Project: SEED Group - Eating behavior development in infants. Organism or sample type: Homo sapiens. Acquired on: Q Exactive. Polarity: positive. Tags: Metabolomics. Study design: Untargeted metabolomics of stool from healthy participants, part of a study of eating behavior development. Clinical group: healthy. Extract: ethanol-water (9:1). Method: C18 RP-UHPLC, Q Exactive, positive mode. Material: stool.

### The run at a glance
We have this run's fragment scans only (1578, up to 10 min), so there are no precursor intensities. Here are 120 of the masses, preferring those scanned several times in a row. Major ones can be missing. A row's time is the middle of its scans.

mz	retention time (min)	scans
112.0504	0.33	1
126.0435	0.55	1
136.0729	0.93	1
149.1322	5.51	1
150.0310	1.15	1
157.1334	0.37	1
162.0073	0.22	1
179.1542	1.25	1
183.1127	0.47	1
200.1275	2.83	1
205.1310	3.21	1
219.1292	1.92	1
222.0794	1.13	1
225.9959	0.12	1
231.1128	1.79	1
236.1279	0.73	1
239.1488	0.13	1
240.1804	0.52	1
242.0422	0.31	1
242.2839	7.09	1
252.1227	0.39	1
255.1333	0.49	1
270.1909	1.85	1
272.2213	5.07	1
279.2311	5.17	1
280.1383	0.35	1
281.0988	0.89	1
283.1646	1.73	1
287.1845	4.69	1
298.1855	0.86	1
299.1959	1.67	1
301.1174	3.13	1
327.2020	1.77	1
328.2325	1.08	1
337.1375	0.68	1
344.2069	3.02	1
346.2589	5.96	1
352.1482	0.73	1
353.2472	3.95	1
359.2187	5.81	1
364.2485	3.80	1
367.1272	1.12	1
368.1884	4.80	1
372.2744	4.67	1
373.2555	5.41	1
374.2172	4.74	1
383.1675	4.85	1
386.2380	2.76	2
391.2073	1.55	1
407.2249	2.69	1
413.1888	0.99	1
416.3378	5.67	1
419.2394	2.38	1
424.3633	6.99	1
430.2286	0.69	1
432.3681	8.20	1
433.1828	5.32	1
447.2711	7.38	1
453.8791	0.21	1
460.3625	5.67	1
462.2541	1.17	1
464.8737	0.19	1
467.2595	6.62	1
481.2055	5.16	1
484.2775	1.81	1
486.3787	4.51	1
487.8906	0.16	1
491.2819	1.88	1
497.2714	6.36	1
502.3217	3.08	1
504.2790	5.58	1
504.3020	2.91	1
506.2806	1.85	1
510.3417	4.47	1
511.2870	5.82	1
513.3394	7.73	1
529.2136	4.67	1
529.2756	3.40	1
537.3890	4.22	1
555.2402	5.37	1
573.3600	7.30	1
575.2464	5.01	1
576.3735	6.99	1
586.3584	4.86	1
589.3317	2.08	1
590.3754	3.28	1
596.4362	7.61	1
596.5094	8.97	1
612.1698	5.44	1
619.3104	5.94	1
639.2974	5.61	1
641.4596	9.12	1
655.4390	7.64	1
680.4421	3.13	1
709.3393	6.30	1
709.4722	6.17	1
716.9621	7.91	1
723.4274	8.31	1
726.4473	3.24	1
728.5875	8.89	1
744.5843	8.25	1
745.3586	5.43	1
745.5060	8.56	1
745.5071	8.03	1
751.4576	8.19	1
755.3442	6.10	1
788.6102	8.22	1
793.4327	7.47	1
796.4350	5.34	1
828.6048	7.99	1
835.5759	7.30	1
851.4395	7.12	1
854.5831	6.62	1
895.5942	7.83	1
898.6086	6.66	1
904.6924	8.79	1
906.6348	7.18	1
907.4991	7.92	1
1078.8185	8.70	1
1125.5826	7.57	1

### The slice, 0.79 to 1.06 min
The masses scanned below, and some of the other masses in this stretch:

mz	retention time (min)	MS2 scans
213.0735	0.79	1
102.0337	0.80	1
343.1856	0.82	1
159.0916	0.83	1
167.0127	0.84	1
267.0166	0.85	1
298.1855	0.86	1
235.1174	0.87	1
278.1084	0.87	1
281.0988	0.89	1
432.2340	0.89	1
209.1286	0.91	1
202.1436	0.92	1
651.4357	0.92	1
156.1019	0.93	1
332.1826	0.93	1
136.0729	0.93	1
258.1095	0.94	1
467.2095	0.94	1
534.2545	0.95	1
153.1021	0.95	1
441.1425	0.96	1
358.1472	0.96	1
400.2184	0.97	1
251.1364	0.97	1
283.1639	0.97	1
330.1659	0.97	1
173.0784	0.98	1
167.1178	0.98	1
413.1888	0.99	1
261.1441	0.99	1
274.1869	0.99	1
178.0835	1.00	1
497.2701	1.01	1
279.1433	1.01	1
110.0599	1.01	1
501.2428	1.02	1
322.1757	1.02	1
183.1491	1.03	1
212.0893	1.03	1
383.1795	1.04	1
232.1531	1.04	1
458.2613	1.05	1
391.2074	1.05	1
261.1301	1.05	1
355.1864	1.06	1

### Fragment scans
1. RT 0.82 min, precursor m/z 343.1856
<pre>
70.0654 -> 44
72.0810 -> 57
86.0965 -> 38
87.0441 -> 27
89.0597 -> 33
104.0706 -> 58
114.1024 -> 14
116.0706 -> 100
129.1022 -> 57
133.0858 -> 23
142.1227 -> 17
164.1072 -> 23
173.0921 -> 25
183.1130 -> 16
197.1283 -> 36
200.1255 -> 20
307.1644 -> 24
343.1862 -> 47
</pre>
Best ion formula, uncertain: C16H27N2O6+. (p = 0.59).
Peak assignments: 70.0654: C4H8N+; 72.0810: C4H10N+; 86.0965: C5H12N+; 87.0441: C4H7O2+; 89.0597: C4H9O2+; 104.0706: C4H10NO2+; 116.0706: C5H10NO2+; 129.1022: C6H13N2O+; 142.1227: C8H16NO+; 164.1072: C10H14NO+; 173.0921: C7H13N2O3+; 183.1130: C9H15N2O2+; 197.1283: C10H17N2O2+; 307.1644: C16H23N2O4+ (2 H2O lost); 343.1862: precursor

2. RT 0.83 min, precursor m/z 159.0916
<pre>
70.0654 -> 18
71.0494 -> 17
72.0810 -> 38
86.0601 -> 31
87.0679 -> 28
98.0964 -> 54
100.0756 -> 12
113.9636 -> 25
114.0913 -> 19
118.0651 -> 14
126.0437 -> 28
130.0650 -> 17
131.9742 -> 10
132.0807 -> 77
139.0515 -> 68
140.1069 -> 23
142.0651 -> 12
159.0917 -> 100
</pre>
Best ion formula, uncertain: C10H11N2+.

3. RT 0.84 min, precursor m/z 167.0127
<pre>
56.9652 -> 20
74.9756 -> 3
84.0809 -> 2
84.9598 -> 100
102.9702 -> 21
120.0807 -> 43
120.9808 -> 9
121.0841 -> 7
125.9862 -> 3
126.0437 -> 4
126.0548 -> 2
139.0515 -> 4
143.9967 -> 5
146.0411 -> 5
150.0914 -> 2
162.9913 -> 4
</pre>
Probably not a sample metabolite as such: calcium adduct ion, CaC5H7N2O2+. (p = 0.86)

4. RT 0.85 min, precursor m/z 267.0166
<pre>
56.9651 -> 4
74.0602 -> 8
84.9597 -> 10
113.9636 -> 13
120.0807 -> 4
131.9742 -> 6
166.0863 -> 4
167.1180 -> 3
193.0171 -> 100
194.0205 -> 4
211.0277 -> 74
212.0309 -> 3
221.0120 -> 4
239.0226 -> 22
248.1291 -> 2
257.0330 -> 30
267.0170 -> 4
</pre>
Likely metal adduct ion. (p = 0.89)

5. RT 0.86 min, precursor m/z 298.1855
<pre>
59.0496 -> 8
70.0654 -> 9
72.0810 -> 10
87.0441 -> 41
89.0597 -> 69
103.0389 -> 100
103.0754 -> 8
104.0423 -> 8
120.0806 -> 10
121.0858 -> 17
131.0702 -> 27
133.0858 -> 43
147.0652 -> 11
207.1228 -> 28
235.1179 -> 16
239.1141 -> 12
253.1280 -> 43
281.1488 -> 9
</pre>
Likely formula C12H24O7 ([M+NH4]+, ion C12H28NO7+). (p = 0.94). Likely class: Carboxylic acids and derivatives.
Possible structures for C12H24O7 [M+NH4]+ (probability): CCOC(=O)COCCOCCOCCOCCO: 0.48; none of these: 0.52
Peak assignments: 59.0496: C3H7O+; 87.0441: C4H7O2+; 89.0597: C4H9O2+; 103.0389: C4H7O3+; 103.0754: C5H11O2+; 121.0858: C5H13O3+; 131.0702: C6H11O3+; 147.0652: C6H11O4+; 207.1228: C9H19O5+ (C3H9NO2 lost); 235.1179: C10H19O6+; 253.1280: C10H21O7+ (C2H7N lost)

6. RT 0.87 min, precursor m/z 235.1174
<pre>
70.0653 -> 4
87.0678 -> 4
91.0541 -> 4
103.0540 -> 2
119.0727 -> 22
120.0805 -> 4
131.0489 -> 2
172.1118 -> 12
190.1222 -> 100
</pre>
Best ion formula, uncertain: C10H19O6+. This scan alone may not settle the call. Some main peaks are unassigned, so the spectrum may be mixed.

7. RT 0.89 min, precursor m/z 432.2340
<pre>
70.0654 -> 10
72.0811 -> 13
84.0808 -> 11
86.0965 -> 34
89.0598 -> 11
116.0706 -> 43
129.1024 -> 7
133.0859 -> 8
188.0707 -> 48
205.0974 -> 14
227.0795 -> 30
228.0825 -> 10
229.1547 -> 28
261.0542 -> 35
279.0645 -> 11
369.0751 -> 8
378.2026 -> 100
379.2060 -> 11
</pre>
Precursor loses 3 H2O to 378.2026, C8H13NO5 to 229.1547. Fragments with one fitting formula: 129.1024 C6H13N2O+, 116.0706 C5H10NO2+, 89.0598 C4H9O2+, 86.0965 C5H12N+, 84.0808 C5H10N+, 72.0811 C4H10N+, 70.0654 C4H8N+.

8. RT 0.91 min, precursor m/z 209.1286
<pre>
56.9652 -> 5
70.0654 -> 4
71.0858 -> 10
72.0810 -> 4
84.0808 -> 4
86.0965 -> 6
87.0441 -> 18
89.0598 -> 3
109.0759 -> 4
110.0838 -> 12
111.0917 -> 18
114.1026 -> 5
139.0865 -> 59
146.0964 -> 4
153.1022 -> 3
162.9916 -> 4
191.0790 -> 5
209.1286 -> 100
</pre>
Best ion formula, uncertain: C11H17N2O2+. (p = 0.85).
Peak assignments: 70.0654: C4H8N+; 71.0858: C5H11+; 72.0810: C4H10N+; 84.0808: C5H10N+; 86.0965: C5H12N+; 87.0441: C4H7O2+; 109.0759: C6H9N2+; 111.0917: C6H11N2+ (C5H6O2 lost); 139.0865: C7H11N2O+ (C4H6O lost); 146.0964: C10H12N+ (CH5NO2 lost); 153.1022: C8H13N2O+ (C3H4O lost); 209.1286: precursor

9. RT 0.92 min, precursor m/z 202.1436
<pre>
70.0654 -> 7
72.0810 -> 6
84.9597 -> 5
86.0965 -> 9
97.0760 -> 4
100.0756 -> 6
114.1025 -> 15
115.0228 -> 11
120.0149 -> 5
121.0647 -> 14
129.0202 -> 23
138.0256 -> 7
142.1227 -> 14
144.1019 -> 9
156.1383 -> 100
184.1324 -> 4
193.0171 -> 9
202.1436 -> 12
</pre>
Likely formula C10H19NO3 ([M+H]+, ion C10H20NO3+). (p = 0.99). Likely class: Carboxylic acids and derivatives.
Peak assignments: 70.0654: C4H8N+; 72.0810: C4H10N+; 86.0965: C5H12N+; 100.0756: C5H10NO+; 121.0647: C8H9O+; 142.1227: C8H16NO+ (C2H4O2 lost); 144.1019: C7H14NO2+ (C3H6O lost); 156.1383: C9H18NO+ (CH2O2 lost); 184.1324: C10H18NO2+ (H2O lost); 202.1436: precursor

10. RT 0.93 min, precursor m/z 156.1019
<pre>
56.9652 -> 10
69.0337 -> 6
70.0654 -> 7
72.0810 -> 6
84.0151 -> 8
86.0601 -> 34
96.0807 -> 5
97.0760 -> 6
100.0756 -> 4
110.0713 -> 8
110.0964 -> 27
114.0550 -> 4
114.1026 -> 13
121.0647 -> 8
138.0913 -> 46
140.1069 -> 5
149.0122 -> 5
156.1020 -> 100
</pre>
Composition C8H14NO2+; not identified further. (p = 0.99).
Possible structures for C8H13NO2 [M+H]+ (probability): Retronecine, OCC1=CCN2CCC(O)C12: 0.11; none of these: 0.89
Peak assignments: 69.0337: C4H5O+ (C4H9NO lost); 70.0654: C4H8N+ (C4H6O2 lost); 72.0810: C4H10N+ (C4H4O2 lost); 86.0601: C4H8NO+ (C4H6O lost); 96.0807: C6H10N+ (C2H4O2 lost); 100.0756: C5H10NO+ (C3H4O lost); 110.0964: C7H12N+ (CH2O2 lost); 114.0550: C5H8NO2+ (C3H6 lost); 121.0647: C8H9O+ (H2O + NH3 lost); 138.0913: C8H12NO+ (H2O lost); 156.1020: precursor

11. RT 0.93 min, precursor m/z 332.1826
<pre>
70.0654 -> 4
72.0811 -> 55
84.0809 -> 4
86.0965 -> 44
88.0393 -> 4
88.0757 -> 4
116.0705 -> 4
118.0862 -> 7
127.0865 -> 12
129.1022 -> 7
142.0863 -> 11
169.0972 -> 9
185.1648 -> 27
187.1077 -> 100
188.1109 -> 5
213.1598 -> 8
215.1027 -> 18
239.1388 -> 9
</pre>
[M+H]+ of C14H25N3O6; a weak lead is Asp-Val-Val, CC(C)C(NC(=O)C(NC(=O)C(N)CC(=O)O)C(C)C)C(=O)O or something close to it. (p = 0.61). Likely class: Polypeptides.
Peak assignments: 70.0654: C4H8N+; 72.0811: C4H10N+; 86.0965: C5H12N+; 118.0862: C5H12NO2+; 127.0865: C6H11N2O+; 129.1022: C6H13N2O+; 142.0863: C7H12NO2+; 169.0972: C8H13N2O2+; 185.1648: C10H21N2O+; 187.1077: C8H15N2O3+; 213.1598: C11H21N2O2+; 215.1027: C9H15N2O4+; 239.1388: C12H19N2O3+ (C2H7NO3 lost)

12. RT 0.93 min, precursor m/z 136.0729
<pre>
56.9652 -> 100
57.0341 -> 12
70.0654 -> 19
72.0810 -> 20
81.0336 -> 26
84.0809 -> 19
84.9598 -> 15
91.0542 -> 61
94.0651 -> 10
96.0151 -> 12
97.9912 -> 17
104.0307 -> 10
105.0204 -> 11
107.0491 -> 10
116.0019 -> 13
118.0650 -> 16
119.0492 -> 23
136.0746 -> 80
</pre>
Best ion formula, uncertain: C6H11NNaO+. This ion alone may not settle the call.

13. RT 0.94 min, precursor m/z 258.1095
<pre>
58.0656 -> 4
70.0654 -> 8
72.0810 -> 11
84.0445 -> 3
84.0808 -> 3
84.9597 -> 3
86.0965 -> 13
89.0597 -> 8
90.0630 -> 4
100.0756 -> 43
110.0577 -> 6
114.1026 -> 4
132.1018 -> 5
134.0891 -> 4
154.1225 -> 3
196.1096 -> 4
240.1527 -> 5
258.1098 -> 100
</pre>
Likely formula C13H17NO3 ([M+Na]+, ion C13H17NNaO3+). This ion alone may not settle the call. (p = 0.85).
Peak assignments: 58.0656: C3H8N+; 70.0654: C4H8N+; 72.0810: C4H10N+; 84.0445: C4H6NO+; 84.0808: C5H10N+; 86.0965: C5H12N+; 100.0756: C5H10NO+; 110.0577: C4H9NNaO+; 132.1018: C6H14NO2+; 154.1225: C9H16NO+; 196.1096: C12H15NNa+ (CH2O3 lost); 258.1098: precursor

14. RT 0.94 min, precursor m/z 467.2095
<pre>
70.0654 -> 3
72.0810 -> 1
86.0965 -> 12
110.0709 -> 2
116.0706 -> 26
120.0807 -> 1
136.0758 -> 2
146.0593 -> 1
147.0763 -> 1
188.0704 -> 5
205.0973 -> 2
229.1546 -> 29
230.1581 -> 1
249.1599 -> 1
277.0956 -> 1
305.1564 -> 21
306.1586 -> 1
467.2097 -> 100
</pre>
Precursor loses C6H10O5 to 305.1564. Fragments with one fitting formula: 136.0758 C8H10NO+, 116.0706 C5H10NO2+, 110.0709 C5H8N3+, 86.0965 C5H12N+, 70.0654 C4H8N+. Ranked ion formulas (unconfirmed): C16H31N6O10+ 0.20.

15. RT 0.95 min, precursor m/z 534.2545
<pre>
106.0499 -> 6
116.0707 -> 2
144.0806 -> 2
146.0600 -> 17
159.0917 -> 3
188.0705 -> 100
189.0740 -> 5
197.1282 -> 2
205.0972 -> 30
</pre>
Composition C25H36N5O8+; not identified further. (p = 0.90).
Peak assignments: 106.0499: C3H8NO3+; 146.0600: C9H8NO+; 188.0705: C11H10NO2+; 205.0972: C11H13N2O2+

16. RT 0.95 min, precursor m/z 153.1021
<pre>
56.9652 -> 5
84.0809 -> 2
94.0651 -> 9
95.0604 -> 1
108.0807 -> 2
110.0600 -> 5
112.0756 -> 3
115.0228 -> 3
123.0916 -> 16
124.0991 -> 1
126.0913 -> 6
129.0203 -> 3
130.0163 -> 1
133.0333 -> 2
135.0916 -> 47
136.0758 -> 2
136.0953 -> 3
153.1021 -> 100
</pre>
Likely formula C8H12N2O ([M+H]+, ion C8H13N2O+). (p = 0.89).
Possible structures for C8H12N2O [M+H]+ (probability): (3,5,6-trimethylpyrazin-2-yl)methanol, Cc1nc(C)c(CO)nc1C: 0.41; (2,4,6-trimethylpyrimidin-5-yl)methanol, Cc1nc(C)c(CO)c(C)n1: 0.09; none of these: 0.50
Peak assignments: 84.0809: C5H10N+ (C3H3NO lost); 94.0651: C6H8N+ (C2H5NO lost); 108.0807: C7H10N+ (CH3NO lost); 110.0600: C6H8NO+ (C2H5N lost); 112.0756: C6H10NO+ (C2H3N lost); 123.0916: C7H11N2+ (CH2O lost); 126.0913: C7H12NO+ (HCN lost); 135.0916: C8H11N2+ (H2O lost); 136.0758: C8H10NO+ (NH3 lost); 153.1021: precursor

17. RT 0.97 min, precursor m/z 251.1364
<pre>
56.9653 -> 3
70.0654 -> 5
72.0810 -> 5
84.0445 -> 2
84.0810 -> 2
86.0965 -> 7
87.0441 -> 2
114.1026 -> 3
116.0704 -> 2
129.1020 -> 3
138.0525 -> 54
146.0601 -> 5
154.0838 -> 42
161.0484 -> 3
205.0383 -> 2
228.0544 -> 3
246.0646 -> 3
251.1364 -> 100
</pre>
Likely formula C11H20N2O3 ([M+Na]+, ion C11H20N2NaO3+). (p = 0.93). Likely class: Carboxylic acids and derivatives.
Possible structures for C11H20N2O3 [M+Na]+ (probability): Leucylproline, CC(C)CC(N)C(=O)N1CCCC1C(=O)O: 0.14; H-Ile-Pro-OH, CCC(C)C(N)C(=O)N1CCCC1C(=O)O: 0.08; Pro-ile, CCC(C)C(NC(=O)C1CCCN1)C(=O)O: 0.06; none of these: 0.72
Peak assignments: 70.0654: C4H8N+; 72.0810: C4H10N+; 84.0810: C5H10N+; 86.0965: C5H12N+; 129.1020: C6H13N2O+; 138.0525: C5H9NNaO2+; 146.0601: C9H8NO+; 154.0838: C6H13NNaO2+ (C5H7NO lost); 251.1364: precursor

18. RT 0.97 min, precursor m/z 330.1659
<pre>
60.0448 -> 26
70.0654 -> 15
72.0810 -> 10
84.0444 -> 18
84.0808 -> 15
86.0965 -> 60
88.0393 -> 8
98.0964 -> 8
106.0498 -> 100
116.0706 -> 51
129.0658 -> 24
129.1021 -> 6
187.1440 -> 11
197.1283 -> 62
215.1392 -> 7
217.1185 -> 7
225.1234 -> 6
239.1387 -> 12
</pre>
Composition C14H24N3O6+; not identified further. (p = 1.00).
Peak assignments: 60.0448: C2H6NO+; 70.0654: C4H8N+; 72.0810: C4H10N+; 84.0444: C4H6NO+; 84.0808: C5H10N+; 86.0965: C5H12N+; 88.0393: C3H6NO2+; 98.0964: C6H12N+; 106.0498: C3H8NO3+; 116.0706: C5H10NO2+; 129.0658: C5H9N2O2+; 129.1021: C6H13N2O+; 187.1440: C9H19N2O2+; 197.1283: C10H17N2O2+; 215.1392: C10H19N2O3+; 217.1185: C9H17N2O4+; 225.1234: C11H17N2O3+; 239.1387: C12H19N2O3+ (C2H5NO3 lost)

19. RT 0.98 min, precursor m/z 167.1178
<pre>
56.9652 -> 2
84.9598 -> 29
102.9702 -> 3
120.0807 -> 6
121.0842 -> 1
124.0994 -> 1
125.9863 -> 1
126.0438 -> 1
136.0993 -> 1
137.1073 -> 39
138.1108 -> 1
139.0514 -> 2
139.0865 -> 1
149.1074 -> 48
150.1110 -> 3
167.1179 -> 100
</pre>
Composition C9H15N2O+; not identified further. (p = 0.99).
Peak assignments: 120.0807: C8H10N+ (CH5NO lost); 137.1073: C8H13N2+ (CH2O lost); 149.1074: C9H13N2+ (H2O lost); 167.1179: precursor

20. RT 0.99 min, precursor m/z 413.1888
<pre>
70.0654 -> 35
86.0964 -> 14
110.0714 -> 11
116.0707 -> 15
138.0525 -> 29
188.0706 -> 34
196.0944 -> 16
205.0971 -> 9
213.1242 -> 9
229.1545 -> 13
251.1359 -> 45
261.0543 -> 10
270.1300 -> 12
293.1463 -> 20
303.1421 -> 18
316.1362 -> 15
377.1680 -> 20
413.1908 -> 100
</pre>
Best ion formula, uncertain: C17H30N2NaO8+. This scan alone may not settle the call. (p = 0.58).
Peak assignments: 70.0654: C4H8N+; 86.0964: C5H12N+; 116.0707: C5H10NO2+; 138.0525: C5H9NNaO2+; 188.0706: C11H10NO2+; 196.0944: C8H15NNaO3+; 205.0971: C11H13N2O2+; 229.1545: C11H21N2O3+; 251.1359: C11H20N2NaO3+; 270.1300: C11H21NNaO5+; 293.1463: C13H22N2NaO4+; 303.1421: C12H24NaO7+; 316.1362: C12H23NNaO7+ (C5H7NO lost); 413.1908: precursor

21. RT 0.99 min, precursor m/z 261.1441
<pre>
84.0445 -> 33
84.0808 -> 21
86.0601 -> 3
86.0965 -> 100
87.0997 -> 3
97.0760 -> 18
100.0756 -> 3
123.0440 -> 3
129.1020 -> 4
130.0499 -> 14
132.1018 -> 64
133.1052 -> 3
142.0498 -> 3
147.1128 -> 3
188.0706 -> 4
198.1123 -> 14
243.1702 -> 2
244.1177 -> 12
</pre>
[M+H]+, C11H20N2O5, CC(C)CC(N=C(O)CCC(N)C(=O)O)C(=O)O, gamma-Glutamylleucine [level 2] Isomers are not excluded. Compound class: Carboxylic acids and derivatives.
Peak assignments: 84.0445: C4H6NO+; 86.0601: C4H8NO+; 86.0965: C5H12N+; 130.0499: C5H8NO3+; 132.1018: C6H14NO2+; 142.0498: C6H8NO3+; 198.1123: C10H16NO3+ (CH5NO2 lost); 244.1177: C11H18NO5+ (NH3 lost)

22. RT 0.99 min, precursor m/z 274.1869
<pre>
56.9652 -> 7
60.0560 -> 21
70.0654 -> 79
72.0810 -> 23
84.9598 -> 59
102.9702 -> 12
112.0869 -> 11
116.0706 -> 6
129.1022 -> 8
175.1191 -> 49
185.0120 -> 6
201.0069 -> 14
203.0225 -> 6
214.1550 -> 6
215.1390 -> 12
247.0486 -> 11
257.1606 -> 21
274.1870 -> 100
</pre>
Likely formula C11H23N5O3 ([M+H]+, ion C11H24N5O3+). (p = 0.90). Likely class: Carboxylic acids and derivatives.
Possible structures for C11H23N5O3 [M+H]+ (probability): Arg-Val, CC(C)C(NC(=O)C(N)CCCNC(=N)N)C(=O)O: 0.13; none of these: 0.87
Peak assignments: 70.0654: C4H8N+; 72.0810: C4H10N+; 112.0869: C5H10N3+; 116.0706: C5H10NO2+; 129.1022: C6H13N2O+; 175.1191: C6H15N4O2+ (C5H9NO lost); 214.1550: C10H20N3O2+ (CH4N2O lost); 215.1390: C10H19N2O3+ (CH5N3 lost); 257.1606: C11H21N4O3+ (NH3 lost); 274.1870: precursor

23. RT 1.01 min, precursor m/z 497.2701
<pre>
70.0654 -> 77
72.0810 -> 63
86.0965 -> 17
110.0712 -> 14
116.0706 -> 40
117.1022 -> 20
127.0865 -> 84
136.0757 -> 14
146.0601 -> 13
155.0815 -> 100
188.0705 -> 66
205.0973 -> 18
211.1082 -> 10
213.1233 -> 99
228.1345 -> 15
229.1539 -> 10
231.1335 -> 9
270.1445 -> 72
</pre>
Fragments with one fitting formula: 155.0815 C7H11N2O2+, 136.0757 C8H10NO+, 127.0865 C6H11N2O+, 117.1022 C5H13N2O+, 116.0706 C5H10NO2+, 110.0712 C5H8N3+, 86.0965 C5H12N+, 72.0810 C4H10N+, 70.0654 C4H8N+.

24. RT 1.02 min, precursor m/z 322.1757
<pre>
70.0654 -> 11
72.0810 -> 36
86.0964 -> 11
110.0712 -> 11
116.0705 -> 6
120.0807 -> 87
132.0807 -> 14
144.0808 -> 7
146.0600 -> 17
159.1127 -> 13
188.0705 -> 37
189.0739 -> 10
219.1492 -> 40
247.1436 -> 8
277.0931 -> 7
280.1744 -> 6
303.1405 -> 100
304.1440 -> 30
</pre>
Likely formula C16H23N3O4 ([M+H]+, ion C16H24N3O4+). (p = 0.97).
Peak assignments: 70.0654: C4H8N+; 72.0810: C4H10N+; 86.0964: C5H12N+; 110.0712: C5H8N3+; 116.0705: C5H10NO2+; 120.0807: C8H10N+; 132.0807: C9H10N+; 144.0808: C10H10N+; 146.0600: C9H8NO+; 159.1127: C7H15N2O2+; 188.0705: C11H10NO2+; 219.1492: C13H19N2O+; 247.1436: C14H19N2O2+ (C2H5NO2 lost)

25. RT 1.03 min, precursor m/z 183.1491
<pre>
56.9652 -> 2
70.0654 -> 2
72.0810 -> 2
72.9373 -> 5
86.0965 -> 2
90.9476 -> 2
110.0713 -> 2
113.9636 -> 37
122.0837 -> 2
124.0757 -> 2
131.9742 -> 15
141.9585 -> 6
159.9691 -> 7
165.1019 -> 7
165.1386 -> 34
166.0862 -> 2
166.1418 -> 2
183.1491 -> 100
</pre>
Best ion formula, uncertain: C10H19N2O+.

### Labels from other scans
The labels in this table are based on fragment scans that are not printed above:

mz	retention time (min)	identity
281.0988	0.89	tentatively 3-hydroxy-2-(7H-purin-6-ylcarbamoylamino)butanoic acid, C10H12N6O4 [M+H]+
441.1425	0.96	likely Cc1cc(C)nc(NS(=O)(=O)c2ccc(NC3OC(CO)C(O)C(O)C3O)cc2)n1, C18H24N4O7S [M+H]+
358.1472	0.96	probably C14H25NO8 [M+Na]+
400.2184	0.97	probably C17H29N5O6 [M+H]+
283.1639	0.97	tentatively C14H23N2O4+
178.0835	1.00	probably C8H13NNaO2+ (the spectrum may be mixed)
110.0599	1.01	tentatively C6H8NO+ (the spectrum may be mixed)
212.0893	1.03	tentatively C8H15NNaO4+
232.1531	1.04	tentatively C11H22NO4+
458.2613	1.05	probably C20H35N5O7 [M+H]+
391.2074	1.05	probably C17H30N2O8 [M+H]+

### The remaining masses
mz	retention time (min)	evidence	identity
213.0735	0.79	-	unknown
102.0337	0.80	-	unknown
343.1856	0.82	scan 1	tentatively C16H27N2O6+
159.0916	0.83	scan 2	tentatively C10H11N2+
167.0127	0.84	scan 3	probably a calcium adduct ion
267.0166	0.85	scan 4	probably a metal adduct ion
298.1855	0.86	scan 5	probably C12H24O7 [M+NH4]+
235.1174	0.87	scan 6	tentatively C10H19O6+ (the spectrum may be mixed)
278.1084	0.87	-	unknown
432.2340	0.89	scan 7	unknown
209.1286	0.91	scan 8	tentatively C11H17N2O2+
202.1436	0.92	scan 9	probably C10H19NO3 [M+H]+
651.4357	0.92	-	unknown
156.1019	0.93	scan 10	C8H14NO2+
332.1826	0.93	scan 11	tentatively Asp-Val-Val or an isomer, C14H25N3O6 [M+H]+
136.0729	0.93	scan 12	tentatively C6H11NNaO+
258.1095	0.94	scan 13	probably C13H17NO3 [M+Na]+
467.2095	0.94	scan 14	unknown
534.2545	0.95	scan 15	C25H36N5O8+
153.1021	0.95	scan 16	probably C8H12N2O [M+H]+
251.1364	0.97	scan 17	probably C11H20N2O3 [M+Na]+
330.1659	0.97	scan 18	C14H24N3O6+
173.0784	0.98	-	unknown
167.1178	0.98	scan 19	C9H15N2O+
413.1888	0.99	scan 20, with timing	probably [M+Na]+ of the molecule that gives 391.2074 (C17H30N2O8)
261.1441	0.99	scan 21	putatively gamma-Glutamylleucine or an isomer, C11H20N2O5 [M+H]+
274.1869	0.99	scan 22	probably C11H23N5O3 [M+H]+
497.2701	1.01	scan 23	unknown
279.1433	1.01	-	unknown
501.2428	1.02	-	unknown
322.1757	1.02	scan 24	probably C16H23N3O4 [M+H]+
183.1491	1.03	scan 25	tentatively C10H19N2O+
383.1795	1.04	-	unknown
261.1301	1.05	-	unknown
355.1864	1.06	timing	probably [M+H-2H2O]+ of the molecule that gives 391.2074 (C17H30N2O8)

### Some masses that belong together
- At 1.05 min, 3 masses probably come from one molecule, C17H30N2O8: 391.2074 [M+H]+, 413.1888 [M+Na]+ and 355.1864 [M+H-2H2O]+.